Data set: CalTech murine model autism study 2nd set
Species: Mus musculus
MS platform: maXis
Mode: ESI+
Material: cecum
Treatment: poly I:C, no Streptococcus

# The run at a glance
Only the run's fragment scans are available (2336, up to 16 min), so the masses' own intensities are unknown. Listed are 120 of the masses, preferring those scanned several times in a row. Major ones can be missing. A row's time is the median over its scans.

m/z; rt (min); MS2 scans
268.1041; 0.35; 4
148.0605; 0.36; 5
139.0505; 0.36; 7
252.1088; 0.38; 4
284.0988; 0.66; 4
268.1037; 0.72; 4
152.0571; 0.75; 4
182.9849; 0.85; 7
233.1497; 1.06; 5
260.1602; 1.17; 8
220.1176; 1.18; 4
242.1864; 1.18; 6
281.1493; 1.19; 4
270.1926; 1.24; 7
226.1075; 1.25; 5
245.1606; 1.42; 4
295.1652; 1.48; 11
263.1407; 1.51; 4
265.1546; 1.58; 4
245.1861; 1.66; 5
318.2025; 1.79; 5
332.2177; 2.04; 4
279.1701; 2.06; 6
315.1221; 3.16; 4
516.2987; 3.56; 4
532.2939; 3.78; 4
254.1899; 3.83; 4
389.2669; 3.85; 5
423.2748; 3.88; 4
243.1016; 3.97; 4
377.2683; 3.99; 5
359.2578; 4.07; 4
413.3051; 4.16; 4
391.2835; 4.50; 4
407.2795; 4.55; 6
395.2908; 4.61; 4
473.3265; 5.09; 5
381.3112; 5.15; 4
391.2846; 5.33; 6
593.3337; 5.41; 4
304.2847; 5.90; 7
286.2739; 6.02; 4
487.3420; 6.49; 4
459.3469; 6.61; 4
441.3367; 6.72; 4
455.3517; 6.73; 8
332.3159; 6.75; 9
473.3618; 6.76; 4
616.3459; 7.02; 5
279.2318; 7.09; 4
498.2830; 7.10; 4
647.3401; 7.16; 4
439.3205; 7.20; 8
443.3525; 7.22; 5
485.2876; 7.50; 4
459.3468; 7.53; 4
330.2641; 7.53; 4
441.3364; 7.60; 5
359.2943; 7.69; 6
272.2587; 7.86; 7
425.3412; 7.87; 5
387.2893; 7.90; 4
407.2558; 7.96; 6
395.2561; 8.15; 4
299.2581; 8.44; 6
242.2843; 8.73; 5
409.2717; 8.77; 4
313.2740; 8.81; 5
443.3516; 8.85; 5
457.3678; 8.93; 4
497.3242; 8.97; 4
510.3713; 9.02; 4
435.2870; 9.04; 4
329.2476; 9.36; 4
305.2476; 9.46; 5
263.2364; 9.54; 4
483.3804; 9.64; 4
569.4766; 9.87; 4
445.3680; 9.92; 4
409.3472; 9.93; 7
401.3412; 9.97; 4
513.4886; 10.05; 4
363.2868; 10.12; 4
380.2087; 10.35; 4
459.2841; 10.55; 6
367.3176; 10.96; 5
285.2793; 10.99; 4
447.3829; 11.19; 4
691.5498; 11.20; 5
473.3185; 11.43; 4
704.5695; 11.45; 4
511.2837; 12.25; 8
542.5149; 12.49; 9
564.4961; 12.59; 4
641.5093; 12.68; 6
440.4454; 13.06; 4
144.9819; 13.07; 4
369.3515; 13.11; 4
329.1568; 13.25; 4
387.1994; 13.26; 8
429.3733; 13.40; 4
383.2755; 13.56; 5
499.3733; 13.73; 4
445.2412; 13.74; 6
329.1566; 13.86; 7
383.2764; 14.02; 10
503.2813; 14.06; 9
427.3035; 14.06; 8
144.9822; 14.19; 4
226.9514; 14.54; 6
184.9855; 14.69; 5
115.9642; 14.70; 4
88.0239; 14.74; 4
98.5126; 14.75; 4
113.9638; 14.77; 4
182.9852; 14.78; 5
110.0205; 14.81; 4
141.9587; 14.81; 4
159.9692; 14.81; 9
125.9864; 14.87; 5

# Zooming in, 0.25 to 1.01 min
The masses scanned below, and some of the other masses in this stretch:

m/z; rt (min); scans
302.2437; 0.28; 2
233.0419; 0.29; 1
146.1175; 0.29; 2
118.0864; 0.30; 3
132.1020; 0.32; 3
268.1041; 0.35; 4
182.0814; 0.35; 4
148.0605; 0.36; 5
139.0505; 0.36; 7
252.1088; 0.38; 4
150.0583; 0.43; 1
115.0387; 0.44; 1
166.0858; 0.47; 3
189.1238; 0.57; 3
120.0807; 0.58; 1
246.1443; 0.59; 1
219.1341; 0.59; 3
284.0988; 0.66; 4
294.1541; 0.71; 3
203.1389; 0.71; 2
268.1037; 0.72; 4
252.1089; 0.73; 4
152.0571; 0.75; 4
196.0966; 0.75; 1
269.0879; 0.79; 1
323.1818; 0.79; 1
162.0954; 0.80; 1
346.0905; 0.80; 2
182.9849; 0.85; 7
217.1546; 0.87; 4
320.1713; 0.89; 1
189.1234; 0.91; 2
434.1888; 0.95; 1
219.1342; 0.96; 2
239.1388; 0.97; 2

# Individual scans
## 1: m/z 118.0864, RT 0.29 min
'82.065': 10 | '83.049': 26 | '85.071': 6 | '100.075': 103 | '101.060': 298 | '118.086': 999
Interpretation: The ion is C5H12NO2+. (p = 1.00).
Fragment ions: 118.086 C5H12NO2+ precursor | 101.060 C5H9O2+ | 100.075 C5H10NO+ | 83.049 C5H7O+

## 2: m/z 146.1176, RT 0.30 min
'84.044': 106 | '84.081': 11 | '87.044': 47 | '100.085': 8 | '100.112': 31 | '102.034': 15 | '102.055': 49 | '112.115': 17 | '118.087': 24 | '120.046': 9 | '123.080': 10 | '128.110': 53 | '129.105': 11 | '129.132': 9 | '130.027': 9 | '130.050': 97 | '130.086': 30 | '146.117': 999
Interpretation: The ion is C7H16NO2+. (p = 0.97).
Fragment ions: 146.117 C7H16NO2+ precursor | 130.086 C6H12NO2+ | 118.087 C5H12NO2+ | 102.055 C4H8NO2+ | 100.112 C6H14N+ | 87.044 C4H7O2+ | 84.081 C5H10N+ | 84.044 C4H6NO+

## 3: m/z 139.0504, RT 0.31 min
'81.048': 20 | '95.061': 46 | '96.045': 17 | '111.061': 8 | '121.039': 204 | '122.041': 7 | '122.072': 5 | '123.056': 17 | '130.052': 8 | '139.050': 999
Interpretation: Likely Urocanic acid, O=C(O)C=Cc1cnc[nH]1 (C6H6N2O2, [M+H]+). (p = 0.90). Class: Azoles.
Possible structures for C6H6N2O2 [M+H]+ (probability): Urocanic acid, O=C(O)C=Cc1cnc[nH]1: 0.90 | not listed: 0.10
Fragment ions: 139.050 C6H7N2O2+ precursor | 121.039 C6H5N2O+ | 96.045 C5H6NO+ | 95.061 C5H7N2+

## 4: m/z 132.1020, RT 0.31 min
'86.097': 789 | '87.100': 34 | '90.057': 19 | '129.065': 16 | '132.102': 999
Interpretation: C6H14NO2+; most likely C6H13NO2 as [M+H]+. No structure assigned. (p = 0.99).
Possible structures for C6H13NO2 [M+H]+ (probability): 2-(propylamino)propanoic acid, CCCNC(C)C(=O)O: 0.10 | Leucine, CC(C)CC(N)C(=O)O: 0.09 | not listed: 0.81
Fragment ions: 132.102 C6H14NO2+ precursor | 86.097 C5H12N+

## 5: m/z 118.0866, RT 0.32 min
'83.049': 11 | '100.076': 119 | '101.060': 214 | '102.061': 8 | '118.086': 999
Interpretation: The ion is C5H12NO2+. (p = 1.00).
Fragment ions: 118.086 C5H12NO2+ precursor | 101.060 C5H9O2+ | 100.076 C5H10NO+ | 83.049 C5H7O+

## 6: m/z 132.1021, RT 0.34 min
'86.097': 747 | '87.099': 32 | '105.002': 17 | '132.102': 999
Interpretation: C6H14NO2+; most likely C6H13NO2 as [M+H]+. No structure assigned. (p = 0.99).
Possible structures for C6H13NO2 [M+H]+ (probability): Leucine, CC(C)CC(N)C(=O)O: 0.50 | Isoleucine, CCC(C)C(N)C(=O)O: 0.06 | not listed: 0.44
Fragment ions: 132.102 C6H14NO2+ precursor | 86.097 C5H12N+

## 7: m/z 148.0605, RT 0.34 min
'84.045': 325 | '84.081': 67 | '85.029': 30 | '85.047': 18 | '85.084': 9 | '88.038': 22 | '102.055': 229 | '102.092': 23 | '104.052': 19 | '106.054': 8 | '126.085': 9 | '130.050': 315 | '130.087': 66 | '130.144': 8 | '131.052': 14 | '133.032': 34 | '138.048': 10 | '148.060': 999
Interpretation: glutamic acid, NC(CCC(=O)O)C(=O)O; C5H9NO4, [M+H]+. No standard was run. (p = 0.97).
Possible structures for C5H9NO4 [M+H]+ (probability): glutamic acid, NC(CCC(=O)O)C(=O)O: 0.97 | not listed: 0.03
Fragment ions: 148.060 C5H10NO4+ precursor | 130.050 C5H8NO3+ | 102.055 C4H8NO2+ | 85.029 C4H5O2+ | 84.045 C4H6NO+

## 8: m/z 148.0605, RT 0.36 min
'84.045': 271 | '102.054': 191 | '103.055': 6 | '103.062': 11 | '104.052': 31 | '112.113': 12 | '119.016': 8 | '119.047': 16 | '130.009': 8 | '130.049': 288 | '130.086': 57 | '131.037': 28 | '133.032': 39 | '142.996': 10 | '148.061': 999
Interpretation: glutamic acid, NC(CCC(=O)O)C(=O)O; C5H9NO4, [M+H]+. No standard was run. (p = 0.94).
Possible structures for C5H9NO4 [M+H]+ (probability): glutamic acid, NC(CCC(=O)O)C(=O)O: 0.94 | not listed: 0.06
Fragment ions: 148.061 C5H10NO4+ precursor | 130.049 C5H8NO3+ | 102.054 C4H8NO2+ | 84.045 C4H6NO+

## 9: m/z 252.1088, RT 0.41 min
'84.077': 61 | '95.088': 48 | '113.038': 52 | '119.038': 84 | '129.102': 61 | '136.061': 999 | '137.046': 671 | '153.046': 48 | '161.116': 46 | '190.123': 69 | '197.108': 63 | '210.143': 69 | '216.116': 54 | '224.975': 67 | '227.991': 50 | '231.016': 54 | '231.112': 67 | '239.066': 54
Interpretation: C10H14N5O3+; most likely C10H13N5O3 as [M+H]+. No structure assigned. (p = 0.94). Class: Imidazopyrimidines.
Possible structures for C10H13N5O3 [M+H]+ (probability): cordycepin, Nc1ncnc2c1ncn2C1OC(CO)CC1O: 0.26 | 5'-deoxyadenosine, CC1OC(n2cnc3c(N)ncnc32)C(O)C1O: 0.10 | Deoxyadenosine, Nc1ncnc2c1ncn2C1CC(O)C(CO)O1: 0.04 | Oxetanocin A, Nc1ncnc2c1ncn2C1OC(CO)C1CO: 0.03 | not listed: 0.57
Fragment ions: 137.046 C5H5N4O+ | 136.061 C5H6N5+

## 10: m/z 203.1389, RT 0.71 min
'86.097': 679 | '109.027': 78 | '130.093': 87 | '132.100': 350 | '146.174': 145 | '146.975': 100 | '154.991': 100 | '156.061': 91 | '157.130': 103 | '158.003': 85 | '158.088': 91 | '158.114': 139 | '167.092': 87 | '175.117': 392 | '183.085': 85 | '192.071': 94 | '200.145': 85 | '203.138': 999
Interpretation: C9H19N2O3+; most likely C9H18N2O3 as [M+H]+. No structure assigned.

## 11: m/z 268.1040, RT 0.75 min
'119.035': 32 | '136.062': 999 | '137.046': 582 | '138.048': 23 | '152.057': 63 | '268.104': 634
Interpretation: Likely Adenosine, Nc1ncnc2c1ncn2C1OC(CO)C(O)C1O (C10H13N5O4, [M+H]+). (p = 0.83). Class: Purine nucleosides.
Possible structures for C10H13N5O4 [M+H]+ (probability): Adenosine, Nc1ncnc2c1ncn2C1OC(CO)C(O)C1O: 0.83 | not listed: 0.17
Fragment ions: 268.104 C10H14N5O4+ precursor | 152.057 C5H6N5O+ | 137.046 C5H5N4O+ | 136.062 C5H6N5+ protonated adenine

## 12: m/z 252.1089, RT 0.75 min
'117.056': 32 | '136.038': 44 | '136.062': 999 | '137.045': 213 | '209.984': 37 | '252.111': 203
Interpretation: C10H14N5O3+; most likely C10H13N5O3 as [M+H]+. No structure assigned. This scan alone may not settle the call. (p = 0.85).
Possible structures for C10H13N5O3 [M+H]+ (probability): cordycepin, Nc1ncnc2c1ncn2C1OC(CO)CC1O: 0.23 | 5'-deoxyadenosine, CC1OC(n2cnc3c(N)ncnc32)C(O)C1O: 0.06 | Oxetanocin A, Nc1ncnc2c1ncn2C1OC(CO)C1CO: 0.05 | Deoxyadenosine, Nc1ncnc2c1ncn2C1CC(O)C(CO)O1: 0.04 | Nc1ncnc2c1ncn2C1OCC(CO)C1O: 0.03 | not listed: 0.59
Fragment ions: 252.111 C10H14N5O3+ precursor | 137.045 C5H5N4O+ | 136.062 C5H6N5+

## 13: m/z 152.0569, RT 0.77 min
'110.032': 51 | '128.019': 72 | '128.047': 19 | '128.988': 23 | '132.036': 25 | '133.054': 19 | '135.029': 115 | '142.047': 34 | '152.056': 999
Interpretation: The ion is C5H6N5O+.

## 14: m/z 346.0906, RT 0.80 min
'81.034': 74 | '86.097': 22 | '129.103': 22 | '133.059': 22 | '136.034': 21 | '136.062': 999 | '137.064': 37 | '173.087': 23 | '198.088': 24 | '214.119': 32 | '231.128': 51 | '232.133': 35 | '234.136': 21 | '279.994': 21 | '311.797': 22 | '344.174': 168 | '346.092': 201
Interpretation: By mass alone: 136.062 C5H6N5+, 81.034 C5H5O+. Possible markers: 136.062 (protonated adenine). Formula: undetermined. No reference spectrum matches.

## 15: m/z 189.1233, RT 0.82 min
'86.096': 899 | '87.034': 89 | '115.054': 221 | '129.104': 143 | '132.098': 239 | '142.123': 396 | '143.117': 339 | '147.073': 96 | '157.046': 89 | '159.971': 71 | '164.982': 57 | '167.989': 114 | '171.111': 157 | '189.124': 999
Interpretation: C8H17N2O3+; most likely C8H16N2O3 as [M+H]+. No structure assigned.

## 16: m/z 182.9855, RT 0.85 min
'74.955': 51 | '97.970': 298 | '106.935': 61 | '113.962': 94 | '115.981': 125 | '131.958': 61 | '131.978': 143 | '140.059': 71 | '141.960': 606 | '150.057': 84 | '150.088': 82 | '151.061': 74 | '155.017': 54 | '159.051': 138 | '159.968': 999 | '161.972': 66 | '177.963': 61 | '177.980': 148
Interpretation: Likely inorganic or metal-containing ion. (p = 0.80)

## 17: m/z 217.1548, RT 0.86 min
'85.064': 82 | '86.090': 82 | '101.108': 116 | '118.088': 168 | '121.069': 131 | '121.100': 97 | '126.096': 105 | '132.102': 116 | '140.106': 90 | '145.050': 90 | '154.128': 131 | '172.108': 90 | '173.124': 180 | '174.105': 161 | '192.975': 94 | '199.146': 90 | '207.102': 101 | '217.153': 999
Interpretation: By mass alone: 172.108 C7H14N3O2+, 101.108 C5H13N2+. Formula: undetermined. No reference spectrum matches.

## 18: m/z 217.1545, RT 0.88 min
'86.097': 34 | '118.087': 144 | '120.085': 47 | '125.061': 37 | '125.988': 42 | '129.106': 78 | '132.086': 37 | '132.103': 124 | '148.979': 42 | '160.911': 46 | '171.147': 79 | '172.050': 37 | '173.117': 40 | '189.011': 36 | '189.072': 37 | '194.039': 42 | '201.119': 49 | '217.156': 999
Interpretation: Ion formula probably C10H21N2O3+. Another ion of the same compound would help confirm this.

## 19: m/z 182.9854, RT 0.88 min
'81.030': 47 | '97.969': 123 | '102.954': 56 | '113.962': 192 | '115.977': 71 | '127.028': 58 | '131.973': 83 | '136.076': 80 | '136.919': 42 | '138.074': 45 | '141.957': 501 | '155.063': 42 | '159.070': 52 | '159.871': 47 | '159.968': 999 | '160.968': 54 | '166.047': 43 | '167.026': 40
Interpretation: Likely inorganic or metal-containing ion. (p = 0.80)

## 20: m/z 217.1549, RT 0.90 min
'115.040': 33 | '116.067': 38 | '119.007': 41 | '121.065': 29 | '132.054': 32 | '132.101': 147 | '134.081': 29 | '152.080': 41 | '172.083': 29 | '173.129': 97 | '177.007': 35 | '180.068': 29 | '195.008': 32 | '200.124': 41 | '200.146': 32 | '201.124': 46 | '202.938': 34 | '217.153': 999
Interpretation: By mass alone: 173.129 C8H17N2O2+. Formula: undetermined. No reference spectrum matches.

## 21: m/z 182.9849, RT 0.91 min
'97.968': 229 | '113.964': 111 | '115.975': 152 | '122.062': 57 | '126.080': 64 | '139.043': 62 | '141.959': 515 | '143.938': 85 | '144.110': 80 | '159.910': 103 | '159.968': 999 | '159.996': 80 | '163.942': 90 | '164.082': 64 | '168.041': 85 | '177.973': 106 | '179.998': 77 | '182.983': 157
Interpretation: Likely inorganic or metal-containing ion. (p = 0.80)

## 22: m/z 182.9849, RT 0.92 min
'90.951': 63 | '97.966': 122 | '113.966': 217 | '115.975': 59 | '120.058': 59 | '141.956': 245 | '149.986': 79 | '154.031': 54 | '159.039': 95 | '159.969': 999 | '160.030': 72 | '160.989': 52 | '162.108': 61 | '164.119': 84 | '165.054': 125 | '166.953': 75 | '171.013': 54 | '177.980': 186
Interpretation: Likely inorganic or metal-containing ion. (p = 0.80)

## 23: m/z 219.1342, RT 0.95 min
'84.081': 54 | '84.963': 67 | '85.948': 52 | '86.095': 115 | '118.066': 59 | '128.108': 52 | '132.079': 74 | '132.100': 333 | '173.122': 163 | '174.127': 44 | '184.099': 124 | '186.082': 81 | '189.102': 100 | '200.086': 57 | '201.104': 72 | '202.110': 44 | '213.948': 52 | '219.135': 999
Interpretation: The ion is C9H19N2O4+. This scan alone may not settle the call.

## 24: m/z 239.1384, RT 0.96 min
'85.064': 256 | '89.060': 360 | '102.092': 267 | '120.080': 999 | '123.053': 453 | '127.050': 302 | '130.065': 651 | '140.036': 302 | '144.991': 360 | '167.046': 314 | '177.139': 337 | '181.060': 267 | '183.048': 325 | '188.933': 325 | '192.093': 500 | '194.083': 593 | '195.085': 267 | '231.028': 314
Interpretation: By mass alone: 127.050 C5H7N2O2+, 120.080 C8H10N+, 102.092 C5H12NO+, 89.060 C4H9O2+. Possible markers: 120.080 (phenylalanine immonium), 89.060 (polyethylene glycol unit). Formula: undetermined. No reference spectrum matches.

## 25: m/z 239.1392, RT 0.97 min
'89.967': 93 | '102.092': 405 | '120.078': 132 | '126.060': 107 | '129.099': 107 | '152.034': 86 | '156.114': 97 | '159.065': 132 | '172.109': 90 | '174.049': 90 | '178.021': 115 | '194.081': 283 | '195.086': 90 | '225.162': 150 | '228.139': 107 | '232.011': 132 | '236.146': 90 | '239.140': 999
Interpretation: Ion formula probably C12H19N2O3+.

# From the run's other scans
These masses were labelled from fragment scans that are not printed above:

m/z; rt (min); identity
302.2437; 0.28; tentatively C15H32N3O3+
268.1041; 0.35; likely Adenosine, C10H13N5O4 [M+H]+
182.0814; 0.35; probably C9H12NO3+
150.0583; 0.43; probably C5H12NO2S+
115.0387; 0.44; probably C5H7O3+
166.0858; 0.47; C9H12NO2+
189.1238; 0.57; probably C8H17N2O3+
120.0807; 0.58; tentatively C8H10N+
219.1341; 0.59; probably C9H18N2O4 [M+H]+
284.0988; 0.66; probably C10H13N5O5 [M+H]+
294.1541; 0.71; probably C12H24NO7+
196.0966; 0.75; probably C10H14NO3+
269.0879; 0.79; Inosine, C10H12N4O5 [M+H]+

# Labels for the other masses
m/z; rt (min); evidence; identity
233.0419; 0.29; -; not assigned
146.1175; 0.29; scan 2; C7H16NO2+
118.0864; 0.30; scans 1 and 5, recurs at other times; C5H12NO2+ (perhaps background, or a peak's tail)
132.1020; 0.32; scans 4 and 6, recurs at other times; probably C6H13NO2 [M+H]+ (perhaps background, or a peak's tail)
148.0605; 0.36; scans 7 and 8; glutamic acid, C5H9NO4 [M+H]+
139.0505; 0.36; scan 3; likely Urocanic acid, C6H6N2O2 [M+H]+
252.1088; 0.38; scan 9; probably C10H13N5O3 [M+H]+
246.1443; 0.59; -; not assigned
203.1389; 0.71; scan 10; probably C9H18N2O3 [M+H]+
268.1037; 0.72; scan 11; likely Adenosine, C10H13N5O4 [M+H]+
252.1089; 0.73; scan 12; probably C10H13N5O3 [M+H]+
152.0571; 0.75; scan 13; probably C5H6N5O+
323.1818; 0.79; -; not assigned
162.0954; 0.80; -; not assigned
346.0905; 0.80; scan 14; not assigned
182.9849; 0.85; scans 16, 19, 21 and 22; probably an inorganic or metal-containing ion
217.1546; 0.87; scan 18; tentatively C10H21N2O3+
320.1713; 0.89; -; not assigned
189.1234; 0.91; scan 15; probably C8H16N2O3 [M+H]+
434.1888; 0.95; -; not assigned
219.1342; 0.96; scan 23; probably C9H19N2O4+
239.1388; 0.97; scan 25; tentatively C12H19N2O3+